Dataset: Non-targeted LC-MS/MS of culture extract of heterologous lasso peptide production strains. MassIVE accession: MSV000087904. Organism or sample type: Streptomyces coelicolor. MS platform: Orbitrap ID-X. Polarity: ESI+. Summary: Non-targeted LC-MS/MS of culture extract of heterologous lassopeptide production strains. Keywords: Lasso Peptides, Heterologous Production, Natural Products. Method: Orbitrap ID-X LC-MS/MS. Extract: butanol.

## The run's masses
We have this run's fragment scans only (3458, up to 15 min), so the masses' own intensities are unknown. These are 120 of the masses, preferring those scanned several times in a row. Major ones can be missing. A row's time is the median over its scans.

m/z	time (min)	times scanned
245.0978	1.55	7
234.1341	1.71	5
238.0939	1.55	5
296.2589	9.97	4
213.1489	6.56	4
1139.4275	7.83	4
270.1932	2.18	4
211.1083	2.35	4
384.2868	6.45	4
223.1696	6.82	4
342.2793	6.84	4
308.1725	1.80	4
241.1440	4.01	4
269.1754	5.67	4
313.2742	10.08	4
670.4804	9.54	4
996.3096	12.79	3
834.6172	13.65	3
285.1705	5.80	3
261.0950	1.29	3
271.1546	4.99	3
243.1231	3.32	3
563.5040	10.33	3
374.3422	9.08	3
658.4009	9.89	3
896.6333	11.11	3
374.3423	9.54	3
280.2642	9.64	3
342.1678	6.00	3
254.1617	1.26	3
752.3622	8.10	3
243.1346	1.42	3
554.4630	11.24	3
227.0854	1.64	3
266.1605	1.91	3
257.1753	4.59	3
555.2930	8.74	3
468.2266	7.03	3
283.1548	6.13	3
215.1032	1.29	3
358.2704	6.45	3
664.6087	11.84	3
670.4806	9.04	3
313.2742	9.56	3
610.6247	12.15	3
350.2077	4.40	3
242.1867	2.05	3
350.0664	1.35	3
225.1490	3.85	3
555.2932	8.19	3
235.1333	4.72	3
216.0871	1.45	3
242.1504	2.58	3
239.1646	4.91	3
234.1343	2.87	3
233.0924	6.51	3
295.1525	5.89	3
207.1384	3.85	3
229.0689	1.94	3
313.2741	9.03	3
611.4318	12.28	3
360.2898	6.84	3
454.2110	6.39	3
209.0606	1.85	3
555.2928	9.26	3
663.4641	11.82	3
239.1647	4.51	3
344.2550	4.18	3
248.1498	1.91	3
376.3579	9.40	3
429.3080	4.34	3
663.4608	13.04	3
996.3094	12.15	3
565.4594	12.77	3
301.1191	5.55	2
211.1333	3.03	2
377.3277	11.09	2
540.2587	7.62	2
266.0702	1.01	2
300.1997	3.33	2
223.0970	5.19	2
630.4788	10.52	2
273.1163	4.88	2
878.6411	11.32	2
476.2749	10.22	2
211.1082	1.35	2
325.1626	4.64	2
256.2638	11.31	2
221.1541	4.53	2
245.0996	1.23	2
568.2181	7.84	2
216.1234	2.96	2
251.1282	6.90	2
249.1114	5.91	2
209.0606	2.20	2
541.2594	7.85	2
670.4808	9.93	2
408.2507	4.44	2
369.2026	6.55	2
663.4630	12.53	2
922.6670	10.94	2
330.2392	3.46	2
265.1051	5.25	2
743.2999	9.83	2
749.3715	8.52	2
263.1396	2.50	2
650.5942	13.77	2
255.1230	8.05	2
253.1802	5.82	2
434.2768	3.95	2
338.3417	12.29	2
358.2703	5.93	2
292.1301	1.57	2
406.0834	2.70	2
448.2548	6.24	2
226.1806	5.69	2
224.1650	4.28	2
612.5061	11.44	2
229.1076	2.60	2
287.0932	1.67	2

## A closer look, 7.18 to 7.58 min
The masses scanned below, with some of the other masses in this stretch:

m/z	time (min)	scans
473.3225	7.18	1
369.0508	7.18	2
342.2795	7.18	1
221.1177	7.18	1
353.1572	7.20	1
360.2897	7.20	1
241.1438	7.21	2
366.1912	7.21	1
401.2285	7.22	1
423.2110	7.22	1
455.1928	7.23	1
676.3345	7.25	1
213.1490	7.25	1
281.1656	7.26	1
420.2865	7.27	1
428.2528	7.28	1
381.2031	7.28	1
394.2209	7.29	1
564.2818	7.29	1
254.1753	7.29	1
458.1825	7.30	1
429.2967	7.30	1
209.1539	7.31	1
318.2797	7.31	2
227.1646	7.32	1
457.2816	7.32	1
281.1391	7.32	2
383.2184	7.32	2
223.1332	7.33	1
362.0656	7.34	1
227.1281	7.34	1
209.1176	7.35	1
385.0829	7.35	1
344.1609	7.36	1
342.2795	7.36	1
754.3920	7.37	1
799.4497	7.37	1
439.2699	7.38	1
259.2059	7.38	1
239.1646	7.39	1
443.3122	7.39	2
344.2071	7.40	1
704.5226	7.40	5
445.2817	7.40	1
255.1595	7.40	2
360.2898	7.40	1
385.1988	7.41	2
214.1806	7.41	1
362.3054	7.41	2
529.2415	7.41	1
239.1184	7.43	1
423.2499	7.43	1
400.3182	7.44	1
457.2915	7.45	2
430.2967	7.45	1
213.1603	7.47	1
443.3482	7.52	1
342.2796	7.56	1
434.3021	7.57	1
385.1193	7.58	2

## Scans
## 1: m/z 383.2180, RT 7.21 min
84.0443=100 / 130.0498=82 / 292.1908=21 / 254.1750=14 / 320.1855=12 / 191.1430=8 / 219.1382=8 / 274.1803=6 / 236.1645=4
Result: Tentative composition C19H31N2O6+. (p = 0.79). Likely class: Carboxylic acids and derivatives.
Peak formulas, by exact mass: 320.1855 C18H26NO4+ (CH5NO2 lost); 292.1908 C17H26NO3+ (C2H5NO3 lost); 274.1803 C17H24NO2+; 254.1750 C14H24NO3+; 236.1645 C14H22NO2+; 219.1382 C14H19O2+; 191.1430 C13H19O+; 130.0498 C5H8NO3+; 84.0443 C4H6NO+

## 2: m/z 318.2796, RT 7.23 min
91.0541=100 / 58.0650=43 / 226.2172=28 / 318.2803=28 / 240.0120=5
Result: Ion C21H36NO+, likely [M]+ of C21H36NO; structure open. (p = 0.93). Likely class: Benzene and substituted derivatives.
Peak formulas, by exact mass: 318.2803 C21H36NO+ (precursor); 226.2172 C14H28NO+ (C7H8 lost); 91.0541 C7H7+; 58.0650 C3H8N+
Possible structures for C21H36NO [M]+ (probability): CC(=O)CCCCCCCCCC[N+](C)(C)Cc1ccccc1 (in silico) (23%); other (77%)

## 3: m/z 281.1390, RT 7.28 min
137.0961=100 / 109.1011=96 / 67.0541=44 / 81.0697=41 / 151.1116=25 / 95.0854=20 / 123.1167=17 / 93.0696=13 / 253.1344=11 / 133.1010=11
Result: The ion is C15H21O5+. (p = 1.00).
Peak formulas, by exact mass: 151.1116 C10H15O+; 137.0961 C9H13O+; 133.1010 C10H13+; 123.1167 C9H15+; 109.1011 C8H13+; 95.0854 C7H11+; 93.0696 C7H9+; 81.0697 C6H9+; 67.0541 C5H7+

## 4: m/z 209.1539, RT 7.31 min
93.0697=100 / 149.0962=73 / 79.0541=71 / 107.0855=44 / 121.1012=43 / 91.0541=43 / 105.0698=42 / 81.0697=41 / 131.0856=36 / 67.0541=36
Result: Level 4: C13H21O2+.
Peak formulas, by exact mass: 149.0962 C10H13O+ (C3H8O lost); 131.0856 C10H11+; 121.1012 C9H13+ (C4H8O2 lost); 107.0855 C8H11+; 105.0698 C8H9+; 93.0697 C7H9+; 91.0541 C7H7+; 81.0697 C6H9+; 79.0541 C6H7+; 67.0541 C5H7+

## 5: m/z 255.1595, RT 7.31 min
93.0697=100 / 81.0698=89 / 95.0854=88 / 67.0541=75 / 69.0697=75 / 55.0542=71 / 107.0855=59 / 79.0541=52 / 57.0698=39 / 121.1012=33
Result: The ion is C14H23O4+. (p = 0.99).
Peak formulas, by exact mass: 121.1012 C9H13+; 107.0855 C8H11+; 95.0854 C7H11+; 93.0697 C7H9+; 81.0698 C6H9+; 79.0541 C6H7+; 69.0697 C5H9+; 67.0541 C5H7+; 57.0698 C4H9+; 55.0542 C4H7+

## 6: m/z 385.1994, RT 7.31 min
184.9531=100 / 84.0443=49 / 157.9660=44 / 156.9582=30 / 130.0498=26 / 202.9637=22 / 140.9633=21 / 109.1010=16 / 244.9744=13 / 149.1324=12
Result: Low-mass fragments fit 149.1324 C11H17+, 130.0498 C5H8NO3+, 109.1010 C8H13+, 84.0443 C4H6NO+. Often a marker: 84.0443 (glutamate or glutamine fragment); isomers are possible. No formula scored well. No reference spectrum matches.

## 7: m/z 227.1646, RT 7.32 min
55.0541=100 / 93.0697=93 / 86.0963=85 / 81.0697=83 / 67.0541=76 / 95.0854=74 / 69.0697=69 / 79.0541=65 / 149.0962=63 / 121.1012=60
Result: Low-mass fragments fit 121.1012 C9H13+, 95.0854 C7H11+, 93.0697 C7H9+, 81.0697 C6H9+, 79.0541 C6H7+, 69.0697 C5H9+, 67.0541 C5H7+, 55.0541 C4H7+. No formula scored well. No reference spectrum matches.

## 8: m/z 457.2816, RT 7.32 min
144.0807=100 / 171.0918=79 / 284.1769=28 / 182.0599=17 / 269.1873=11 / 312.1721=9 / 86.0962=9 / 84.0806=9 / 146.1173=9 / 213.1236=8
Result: Tentative composition C25H37N4O4+. (p = 0.60).
Peak formulas, by exact mass: 284.1769 C19H24O2+•; 269.1873 C17H23N3+•; 213.1236 C10H17N2O3+; 182.0599 C12H8NO+; 171.0918 C11H11N2+; 146.1173 C7H16NO2+; 144.0807 C10H10N+; 86.0962 C5H12N+; 84.0806 C5H10N+

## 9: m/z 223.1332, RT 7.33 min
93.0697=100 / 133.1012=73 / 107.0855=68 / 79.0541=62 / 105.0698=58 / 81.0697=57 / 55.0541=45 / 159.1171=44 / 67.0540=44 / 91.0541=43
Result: The ion is C13H19O3+. (p = 1.00).
Peak formulas, by exact mass: 159.1171 C12H15+ (CH2O2 + H2O lost); 133.1012 C10H13+ (C3H6O3 lost); 107.0855 C8H11+; 105.0698 C8H9+; 93.0697 C7H9+; 91.0541 C7H7+; 81.0697 C6H9+; 79.0541 C6H7+; 67.0540 C5H7+; 55.0541 C4H7+

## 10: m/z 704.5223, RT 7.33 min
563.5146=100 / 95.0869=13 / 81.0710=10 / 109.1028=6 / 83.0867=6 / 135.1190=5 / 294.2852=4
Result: The ion is C38H75NO8P+. (p = 0.91). Likely class: Glycerophospholipids.
Peak formulas, by exact mass: 563.5146 C33H72O4P+

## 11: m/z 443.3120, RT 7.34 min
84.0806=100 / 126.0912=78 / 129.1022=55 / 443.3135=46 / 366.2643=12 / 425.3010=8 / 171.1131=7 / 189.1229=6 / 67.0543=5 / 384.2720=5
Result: Ion C23H43N2O6+, likely [M+H]+ of C23H42N2O6; structure open. (p = 0.90). Likely class: Carboxylic acids and derivatives.
Peak formulas, by exact mass: 443.3135 C23H43N2O6+ (precursor); 425.3010 C23H41N2O5+ (H2O lost); 366.2643 C21H36NO4+ (C2H7NO2 lost); 189.1229 C8H17N2O3+; 171.1131 C8H15N2O2+; 129.1022 C6H13N2O+; 126.0912 C7H12NO+; 84.0806 C5H10N+; 67.0543 C5H7+

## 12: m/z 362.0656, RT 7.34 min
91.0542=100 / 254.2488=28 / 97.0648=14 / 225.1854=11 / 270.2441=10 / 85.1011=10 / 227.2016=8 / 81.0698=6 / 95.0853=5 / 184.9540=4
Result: Low-mass fragments fit 97.0648 C6H9O+, 95.0853 C7H11+, 91.0542 C7H7+, 85.1011 C6H13+, 81.0698 C6H9+. Often a marker: 91.0542 (benzyl or tropylium); isomers are possible. Formula candidates: C12H16N3O8S+ 0.44. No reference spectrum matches.

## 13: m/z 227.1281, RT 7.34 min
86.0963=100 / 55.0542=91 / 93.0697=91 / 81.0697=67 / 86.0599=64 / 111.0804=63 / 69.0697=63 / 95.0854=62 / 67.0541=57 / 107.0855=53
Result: Neutral losses: C5H8O4 to 95.0854, C6H10O4 to 81.0697. Low-mass fragments fit 111.0804 C7H11O+, 107.0855 C8H11+, 95.0854 C7H11+, 93.0697 C7H9+, 86.0963 C5H12N+, 81.0697 C6H9+, 69.0697 C5H9+, 67.0541 C5H7+, 55.0542 C4H7+. Often a marker: 86.0963 (leucine or isoleucine immonium); isomers are possible. No formula scored well. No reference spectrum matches.

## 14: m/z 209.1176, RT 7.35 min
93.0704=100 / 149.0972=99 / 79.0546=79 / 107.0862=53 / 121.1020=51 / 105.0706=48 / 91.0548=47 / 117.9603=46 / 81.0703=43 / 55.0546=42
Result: Neutral losses: C2H4O2 to 149.0972. Low-mass fragments fit 93.0704 C7H9+, 91.0548 C7H7+, 81.0703 C6H9+, 79.0546 C6H7+, 55.0546 C4H7+. Often a marker: 91.0548 (benzyl or tropylium); isomers are possible. No formula scored well. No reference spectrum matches.

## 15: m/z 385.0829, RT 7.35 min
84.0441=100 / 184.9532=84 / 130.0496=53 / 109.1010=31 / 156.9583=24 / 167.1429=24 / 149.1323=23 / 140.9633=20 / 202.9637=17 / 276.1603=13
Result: Low-mass fragments fit 167.1429 C11H19O+, 149.1323 C11H17+, 130.0496 C5H8NO3+, 109.1010 C8H13+, 84.0441 C4H6NO+. Often a marker: 84.0441 (glutamate or glutamine fragment); isomers are possible. No formula scored well. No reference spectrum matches.

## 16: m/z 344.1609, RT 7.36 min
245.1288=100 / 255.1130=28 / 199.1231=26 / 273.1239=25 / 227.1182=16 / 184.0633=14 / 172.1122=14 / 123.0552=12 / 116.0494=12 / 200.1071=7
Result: Ion C18H22N3O4+, likely [M+H]+ of C18H21N3O4; structure open. (p = 0.96). Likely class: Carboxylic acids and derivatives.
Peak formulas, by exact mass: 273.1239 C15H17N2O3+ (C3H5NO lost); 255.1130 C15H15N2O2+ (C3H7NO2 lost); 245.1288 C14H17N2O2+ (C4H5NO2 lost); 227.1182 C14H15N2O+; 200.1071 C13H14NO+; 199.1231 C13H15N2+; 184.0633 C11H8N2O+•; 172.1122 C12H14N+; 123.0552 C6H7N2O+; 116.0494 C8H6N+

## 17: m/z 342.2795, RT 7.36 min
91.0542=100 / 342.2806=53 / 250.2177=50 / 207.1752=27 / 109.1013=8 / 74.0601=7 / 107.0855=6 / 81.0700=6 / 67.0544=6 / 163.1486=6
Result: The ion is C23H36NO+. (p = 1.00).
Peak formulas, by exact mass: 342.2806 C23H36NO+ (precursor); 207.1752 C14H23O+; 163.1486 C12H19+; 109.1013 C8H13+; 107.0855 C8H11+; 91.0542 C7H7+; 81.0700 C6H9+; 74.0601 C3H8NO+; 67.0544 C5H7+

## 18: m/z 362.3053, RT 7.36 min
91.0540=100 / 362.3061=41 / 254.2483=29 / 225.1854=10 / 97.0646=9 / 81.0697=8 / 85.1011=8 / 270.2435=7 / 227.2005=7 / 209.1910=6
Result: Likely C[N+](C)(CCCCCCCCCCCCCC(=O)O)Cc1ccccc1 or a close isomer (C23H40NO2, [M]+). (p = 0.76).
Peak formulas, by exact mass: 362.3061 C23H40NO2+ (precursor); 270.2435 C16H32NO2+ (C7H8 lost); 254.2483 C16H32NO+; 227.2005 C14H27O2+; 225.1854 C14H25O2+; 97.0646 C6H9O+; 91.0540 C7H7+; 85.1011 C6H13+; 81.0697 C6H9+

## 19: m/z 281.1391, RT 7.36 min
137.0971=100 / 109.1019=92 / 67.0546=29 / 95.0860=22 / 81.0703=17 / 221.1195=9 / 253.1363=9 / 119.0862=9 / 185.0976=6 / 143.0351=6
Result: The ion is C15H21O5+. (p = 1.00).
Peak formulas, by exact mass: 119.0862 C9H11+; 109.1019 C8H13+; 95.0860 C7H11+; 81.0703 C6H9+; 67.0546 C5H7+

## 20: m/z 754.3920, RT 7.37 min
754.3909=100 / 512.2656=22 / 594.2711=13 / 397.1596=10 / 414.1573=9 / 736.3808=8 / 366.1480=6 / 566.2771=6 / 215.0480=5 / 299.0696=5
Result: Neutral losses: H2O to 736.3808. Formula candidates: C40H56N3O11+ 0.13. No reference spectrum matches.

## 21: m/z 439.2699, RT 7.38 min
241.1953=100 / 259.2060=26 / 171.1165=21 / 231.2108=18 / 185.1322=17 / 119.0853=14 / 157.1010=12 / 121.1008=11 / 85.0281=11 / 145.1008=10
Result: Ion C24H39O7+, likely [M+H]+ of C24H38O7; structure open. (p = 0.72).
Peak formulas, by exact mass: 259.2060 C18H27O+; 241.1953 C18H25+; 231.2108 C17H27+; 185.1322 C14H17+; 171.1165 C13H15+; 157.1010 C12H13+; 145.1008 C11H13+; 121.1008 C9H13+; 119.0853 C9H11+; 85.0281 C4H5O2+

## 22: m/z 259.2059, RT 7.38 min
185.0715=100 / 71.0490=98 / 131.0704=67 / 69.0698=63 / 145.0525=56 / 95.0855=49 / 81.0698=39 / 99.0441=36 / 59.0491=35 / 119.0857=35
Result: Tentative composition C18H27O+. (p = 0.81).
Peak formulas, by exact mass: 119.0857 C9H11+; 95.0855 C7H11+; 81.0698 C6H9+; 71.0490 C4H7O+; 69.0698 C5H9+; 59.0491 C3H7O+

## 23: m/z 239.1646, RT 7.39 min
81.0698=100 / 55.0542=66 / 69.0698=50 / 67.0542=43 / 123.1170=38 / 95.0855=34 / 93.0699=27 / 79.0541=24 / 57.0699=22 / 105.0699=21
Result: The ion is C14H23O3+. (p = 1.00).
Peak formulas, by exact mass: 123.1170 C9H15+; 105.0699 C8H9+; 95.0855 C7H11+; 93.0699 C7H9+; 81.0698 C6H9+; 79.0541 C6H7+; 69.0698 C5H9+; 67.0542 C5H7+; 57.0699 C4H9+; 55.0542 C4H7+

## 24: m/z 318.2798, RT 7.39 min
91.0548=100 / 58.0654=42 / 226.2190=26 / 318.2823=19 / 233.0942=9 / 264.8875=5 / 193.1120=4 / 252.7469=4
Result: Ion C21H36NO+, likely [M]+ of C21H36NO; structure open. This scan alone may not settle the call. (p = 0.72).
Peak formulas, by exact mass: 318.2823 C21H36NO+ (precursor); 91.0548 C7H7+; 58.0654 C3H8N+
Possible structures for C21H36NO [M]+ (probability): CC(=O)CCCCCCCCCC[N+](C)(C)Cc1ccccc1 (in silico) (12%); other (88%)

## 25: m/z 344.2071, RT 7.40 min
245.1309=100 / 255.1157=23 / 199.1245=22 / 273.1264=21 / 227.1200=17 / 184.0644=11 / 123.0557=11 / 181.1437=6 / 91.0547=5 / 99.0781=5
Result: Tentative composition C17H30NO6+. Another ion of the same compound would help confirm this. Some main peaks are unassigned, so the spectrum may be mixed.

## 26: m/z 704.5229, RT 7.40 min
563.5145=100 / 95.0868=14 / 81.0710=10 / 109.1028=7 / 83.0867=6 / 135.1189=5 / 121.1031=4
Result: The ion is C38H75NO8P+. (p = 0.91). Likely class: Glycerophospholipids.
Peak formulas, by exact mass: 563.5145 C33H72O4P+

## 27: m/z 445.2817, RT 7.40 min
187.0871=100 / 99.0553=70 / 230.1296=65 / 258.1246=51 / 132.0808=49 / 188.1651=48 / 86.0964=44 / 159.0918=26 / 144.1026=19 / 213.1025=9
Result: Ion C24H37N4O4+, likely [M+H]+ of C24H36N4O4; structure open. (p = 0.70).
Peak formulas, by exact mass: 213.1025 C13H13N2O+; 188.1651 C10H22NO2+; 187.0871 C11H11N2O+; 159.0918 C10H11N2+; 144.1026 C7H14NO2+; 132.0808 C9H10N+; 99.0553 C4H7N2O+; 86.0964 C5H12N+

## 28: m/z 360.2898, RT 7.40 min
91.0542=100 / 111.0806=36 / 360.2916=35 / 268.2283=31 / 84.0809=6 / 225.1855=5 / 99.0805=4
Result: The ion is C23H38NO2+. (p = 0.95). Likely class: Benzene and substituted derivatives.
Peak formulas, by exact mass: 360.2916 C23H38NO2+ (precursor); 225.1855 C14H25O2+; 111.0806 C7H11O+; 99.0805 C6H11O+; 91.0542 C7H7+; 84.0809 C5H10N+

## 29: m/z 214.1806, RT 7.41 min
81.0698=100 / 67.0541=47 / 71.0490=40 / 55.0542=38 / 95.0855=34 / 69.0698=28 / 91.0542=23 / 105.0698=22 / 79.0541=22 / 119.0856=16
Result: The ion is C12H24NO2+. (p = 1.00).
Peak formulas, by exact mass: 119.0856 C9H11+; 105.0698 C8H9+; 95.0855 C7H11+; 91.0542 C7H7+; 81.0698 C6H9+; 79.0541 C6H7+; 71.0490 C4H7O+; 69.0698 C5H9+; 67.0541 C5H7+; 55.0542 C4H7+

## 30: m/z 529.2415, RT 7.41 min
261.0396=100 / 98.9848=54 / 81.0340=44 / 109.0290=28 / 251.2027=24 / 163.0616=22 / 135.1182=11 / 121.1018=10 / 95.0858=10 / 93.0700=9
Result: Tentative composition C22H42O12P+. (p = 0.65).
Peak formulas, by exact mass: 261.0396 C13H9O6+; 121.1018 C9H13+; 109.0290 C6H5O2+; 98.9848 H4O4P+; 95.0858 C7H11+; 93.0700 C7H9+; 81.0340 C5H5O+

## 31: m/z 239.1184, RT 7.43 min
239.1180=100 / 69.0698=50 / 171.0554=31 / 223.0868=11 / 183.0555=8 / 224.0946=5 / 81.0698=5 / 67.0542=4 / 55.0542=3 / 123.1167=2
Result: Ion C15H15N2O+, likely [M+H]+ of C15H14N2O; structure open. (p = 0.95).
Peak formulas, by exact mass: 239.1180 C15H15N2O+ (precursor); 224.0946 C14H12N2O+•; 223.0868 C14H11N2O+ (CH4 lost); 183.0555 C11H7N2O+ (C4H8 lost); 171.0554 C10H7N2O+ (C5H8 lost); 81.0698 C6H9+; 69.0698 C5H9+; 67.0542 C5H7+; 55.0542 C4H7+

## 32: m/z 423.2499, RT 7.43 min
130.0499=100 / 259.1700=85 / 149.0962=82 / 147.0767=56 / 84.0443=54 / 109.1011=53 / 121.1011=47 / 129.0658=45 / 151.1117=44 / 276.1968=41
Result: Tentative composition C22H35N2O6+. (p = 0.60). Likely class: Carboxylic acids and derivatives.
Peak formulas, by exact mass: 276.1968 C17H26NO2+; 259.1700 C17H23O2+; 151.1117 C10H15O+; 149.0962 C10H13O+; 147.0767 C5H11N2O3+; 130.0499 C5H8NO3+; 129.0658 C5H9N2O2+; 121.1011 C9H13+; 109.1011 C8H13+; 84.0443 C4H6NO+

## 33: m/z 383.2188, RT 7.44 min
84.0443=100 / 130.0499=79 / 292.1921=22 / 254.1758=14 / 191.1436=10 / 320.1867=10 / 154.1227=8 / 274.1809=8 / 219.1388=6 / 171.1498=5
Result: Ion C19H31N2O6+, likely [M+H]+ of C19H30N2O6; structure open. (p = 0.78). Likely class: Carboxylic acids and derivatives.
Peak formulas, by exact mass: 320.1867 C18H26NO4+ (CH5NO2 lost); 274.1809 C17H24NO2+; 254.1758 C14H24NO3+; 219.1388 C14H19O2+; 191.1436 C13H19O+; 171.1498 C9H19N2O+; 154.1227 C9H16NO+; 130.0499 C5H8NO3+; 84.0443 C4H6NO+

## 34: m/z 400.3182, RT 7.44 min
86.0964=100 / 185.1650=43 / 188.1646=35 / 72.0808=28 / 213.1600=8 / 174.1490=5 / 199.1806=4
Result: Formula candidates: C21H42N3O4+ 0.75. Top candidate: [M+H]+ of C21H41N3O4. Under C21H42N3O4+: assigned product ions: 213.1600 C11H21N2O2+, 199.1806 C11H23N2O+, 188.1646 C10H22NO2+, 185.1650 C10H21N2O+, 174.1490 C9H20NO2+, 86.0964 C5H12N+, 72.0808 C4H10N+. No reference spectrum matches.

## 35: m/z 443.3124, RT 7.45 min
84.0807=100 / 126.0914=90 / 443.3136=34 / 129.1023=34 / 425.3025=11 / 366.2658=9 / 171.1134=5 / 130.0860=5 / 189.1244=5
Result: Ion C23H43N2O6+, likely [M+H]+ of C23H42N2O6; structure open. (p = 0.90). Likely class: Carboxylic acids and derivatives.
Peak formulas, by exact mass: 443.3136 C23H43N2O6+ (precursor); 425.3025 C23H41N2O5+ (H2O lost); 171.1134 C8H15N2O2+; 130.0860 C6H12NO2+; 129.1023 C6H13N2O+; 126.0914 C7H12NO+; 84.0807 C5H10N+

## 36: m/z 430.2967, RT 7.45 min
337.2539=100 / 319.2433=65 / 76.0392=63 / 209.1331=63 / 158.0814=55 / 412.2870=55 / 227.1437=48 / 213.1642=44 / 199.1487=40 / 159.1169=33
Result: [M+H-2H2O]+, C26H43NO6, CC(CCC(O)=NCC(=O)O)C1CCC2C3C(O)CC4CC(O)CCC4(C)C3CC(O)C12C, glycocholic acid [level 2]. Belongs to Lipids and lipid-like molecules > Steroids and steroid derivatives.
Peak formulas, by exact mass: 337.2539 C24H33O+ (C2H7NO3 lost); 319.2433 C24H31+; 227.1437 C16H19O+; 213.1642 C16H21+; 209.1331 C16H17+; 199.1487 C15H19+; 159.1169 C12H15+; 158.0814 C7H12NO3+; 76.0392 C2H6NO2+

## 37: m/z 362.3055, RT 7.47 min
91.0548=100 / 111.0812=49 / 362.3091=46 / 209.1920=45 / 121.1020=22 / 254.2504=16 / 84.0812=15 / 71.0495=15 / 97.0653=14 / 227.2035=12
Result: The ion is C23H40NO2+. (p = 1.00). Likely class: Benzene and substituted derivatives.
Peak formulas, by exact mass: 362.3091 C23H40NO2+ (precursor); 121.1020 C9H13+; 111.0812 C7H11O+; 97.0653 C6H9O+; 91.0548 C7H7+; 84.0812 C5H10N+; 71.0495 C4H7O+

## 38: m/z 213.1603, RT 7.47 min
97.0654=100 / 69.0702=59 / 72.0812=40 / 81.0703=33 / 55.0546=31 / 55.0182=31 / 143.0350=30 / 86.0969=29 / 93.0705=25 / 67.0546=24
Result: Ion C11H21N2O2+, likely [M+H]+ of C11H20N2O2; structure open. (p = 0.99). Likely class: Carboxylic acids and derivatives.
Peak formulas, by exact mass: 97.0654 C6H9O+; 93.0705 C7H9+; 86.0969 C5H12N+; 81.0703 C6H9+; 72.0812 C4H10N+; 69.0702 C5H9+; 67.0546 C5H7+; 55.0546 C4H7+; 55.0182 C3H3O+

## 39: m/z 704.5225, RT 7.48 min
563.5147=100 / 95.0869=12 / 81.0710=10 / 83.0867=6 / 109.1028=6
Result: The ion is C38H75NO8P+. (p = 0.91). Likely class: Glycerophospholipids.
Peak formulas, by exact mass: 563.5147 C33H72O4P+

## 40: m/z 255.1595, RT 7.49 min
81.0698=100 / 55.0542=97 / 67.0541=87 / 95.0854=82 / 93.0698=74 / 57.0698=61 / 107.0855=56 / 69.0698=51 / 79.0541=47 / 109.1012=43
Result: The ion is C14H23O4+. (p = 0.99).
Peak formulas, by exact mass: 109.1012 C8H13+; 107.0855 C8H11+; 95.0854 C7H11+; 93.0698 C7H9+; 81.0698 C6H9+; 79.0541 C6H7+; 69.0698 C5H9+; 67.0541 C5H7+; 57.0698 C4H9+; 55.0542 C4H7+

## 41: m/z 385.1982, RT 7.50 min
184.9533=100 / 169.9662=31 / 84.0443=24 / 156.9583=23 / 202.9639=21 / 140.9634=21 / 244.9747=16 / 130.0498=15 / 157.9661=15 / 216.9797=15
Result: Low-mass fragments fit 130.0498 C5H8NO3+, 84.0443 C4H6NO+. Often a marker: 84.0443 (glutamate or glutamine fragment); isomers are possible. No formula scored well. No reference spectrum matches.

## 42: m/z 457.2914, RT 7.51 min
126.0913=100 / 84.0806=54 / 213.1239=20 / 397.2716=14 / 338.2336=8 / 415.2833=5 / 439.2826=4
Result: Ion C23H41N2O7+, likely [M+H]+ of C23H40N2O7; structure open. (p = 0.73). Likely class: Carboxylic acids and derivatives.
Peak formulas, by exact mass: 338.2336 C19H32NO4+; 213.1239 C10H17N2O3+; 126.0913 C7H12NO+; 84.0806 C5H10N+

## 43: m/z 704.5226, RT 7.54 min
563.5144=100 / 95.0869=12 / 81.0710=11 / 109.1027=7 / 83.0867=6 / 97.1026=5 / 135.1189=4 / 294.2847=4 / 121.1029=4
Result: The ion is C38H75NO8P+. (p = 0.91). Likely class: Glycerophospholipids.
Peak formulas, by exact mass: 563.5144 C33H72O4P+

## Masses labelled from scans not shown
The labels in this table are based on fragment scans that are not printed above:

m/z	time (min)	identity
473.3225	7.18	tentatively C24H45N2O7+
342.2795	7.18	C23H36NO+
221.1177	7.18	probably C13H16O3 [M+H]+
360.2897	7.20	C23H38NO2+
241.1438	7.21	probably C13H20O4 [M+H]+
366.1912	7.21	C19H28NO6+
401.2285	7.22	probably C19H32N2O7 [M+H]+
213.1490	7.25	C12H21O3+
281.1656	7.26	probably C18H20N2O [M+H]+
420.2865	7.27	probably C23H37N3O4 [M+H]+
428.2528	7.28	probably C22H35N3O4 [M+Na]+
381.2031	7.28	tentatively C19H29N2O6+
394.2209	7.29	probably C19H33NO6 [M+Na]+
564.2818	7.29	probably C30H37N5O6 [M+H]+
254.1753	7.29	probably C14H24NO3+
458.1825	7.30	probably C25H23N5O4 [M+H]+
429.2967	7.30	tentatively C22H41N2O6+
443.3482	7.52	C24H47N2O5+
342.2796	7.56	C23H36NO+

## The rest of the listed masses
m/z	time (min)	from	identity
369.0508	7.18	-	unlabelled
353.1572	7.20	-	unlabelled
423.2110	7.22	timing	probably [M+Na]+ of the molecule that gives 401.2285 (C19H32N2O7)
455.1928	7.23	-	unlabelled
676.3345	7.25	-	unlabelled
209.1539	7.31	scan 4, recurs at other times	C13H21O2+ (perhaps background, or a peak's tail)
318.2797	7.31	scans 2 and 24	probably C21H36NO [M]+
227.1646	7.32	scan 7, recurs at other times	unlabelled (perhaps background, or a peak's tail)
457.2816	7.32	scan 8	tentatively C25H37N4O4+
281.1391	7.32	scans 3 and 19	C15H21O5+
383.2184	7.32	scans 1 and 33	probably C19H30N2O6 [M+H]+
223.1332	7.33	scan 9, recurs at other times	C13H19O3+ (perhaps background, or a peak's tail)
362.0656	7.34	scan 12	unlabelled
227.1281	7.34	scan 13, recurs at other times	unlabelled (perhaps background, or a peak's tail)
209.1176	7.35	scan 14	unlabelled
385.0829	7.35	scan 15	unlabelled
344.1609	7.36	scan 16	probably C18H21N3O4 [M+H]+
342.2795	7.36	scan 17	C23H36NO+
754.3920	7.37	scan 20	unlabelled
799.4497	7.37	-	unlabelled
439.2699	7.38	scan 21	probably C24H38O7 [M+H]+
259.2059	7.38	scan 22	tentatively C18H27O+
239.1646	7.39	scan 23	C14H23O3+
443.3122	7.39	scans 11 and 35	probably C23H42N2O6 [M+H]+
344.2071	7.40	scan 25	tentatively C17H30NO6+ (the spectrum may be mixed)
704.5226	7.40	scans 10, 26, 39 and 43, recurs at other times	C38H75NO8P+ (perhaps background, or a peak's tail)
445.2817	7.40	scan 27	probably C24H36N4O4 [M+H]+
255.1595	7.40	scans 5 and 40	C14H23O4+
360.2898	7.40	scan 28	C23H38NO2+
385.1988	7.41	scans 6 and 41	unlabelled
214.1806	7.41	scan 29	C12H24NO2+
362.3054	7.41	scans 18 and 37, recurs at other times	likely C[N+](C)(CCCCCCCCCCCCCC(=O)O)Cc1ccccc1 or an isomer, C23H40NO2 [M]+ (perhaps background, or a peak's tail)
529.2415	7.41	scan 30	tentatively C22H42O12P+
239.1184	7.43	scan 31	probably C15H14N2O [M+H]+
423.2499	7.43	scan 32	tentatively C22H35N2O6+
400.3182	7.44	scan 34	unlabelled
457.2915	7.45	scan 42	probably C23H40N2O7 [M+H]+
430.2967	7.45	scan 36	putatively glycocholic acid, C26H43NO6 [M+H-2H2O]+
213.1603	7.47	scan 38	probably C11H20N2O2 [M+H]+
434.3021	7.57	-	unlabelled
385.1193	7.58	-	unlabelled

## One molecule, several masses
- At 7.22 min, 2 masses probably come from one molecule, C19H32N2O7: 401.2285 [M+H]+ and 423.2110 [M+Na]+.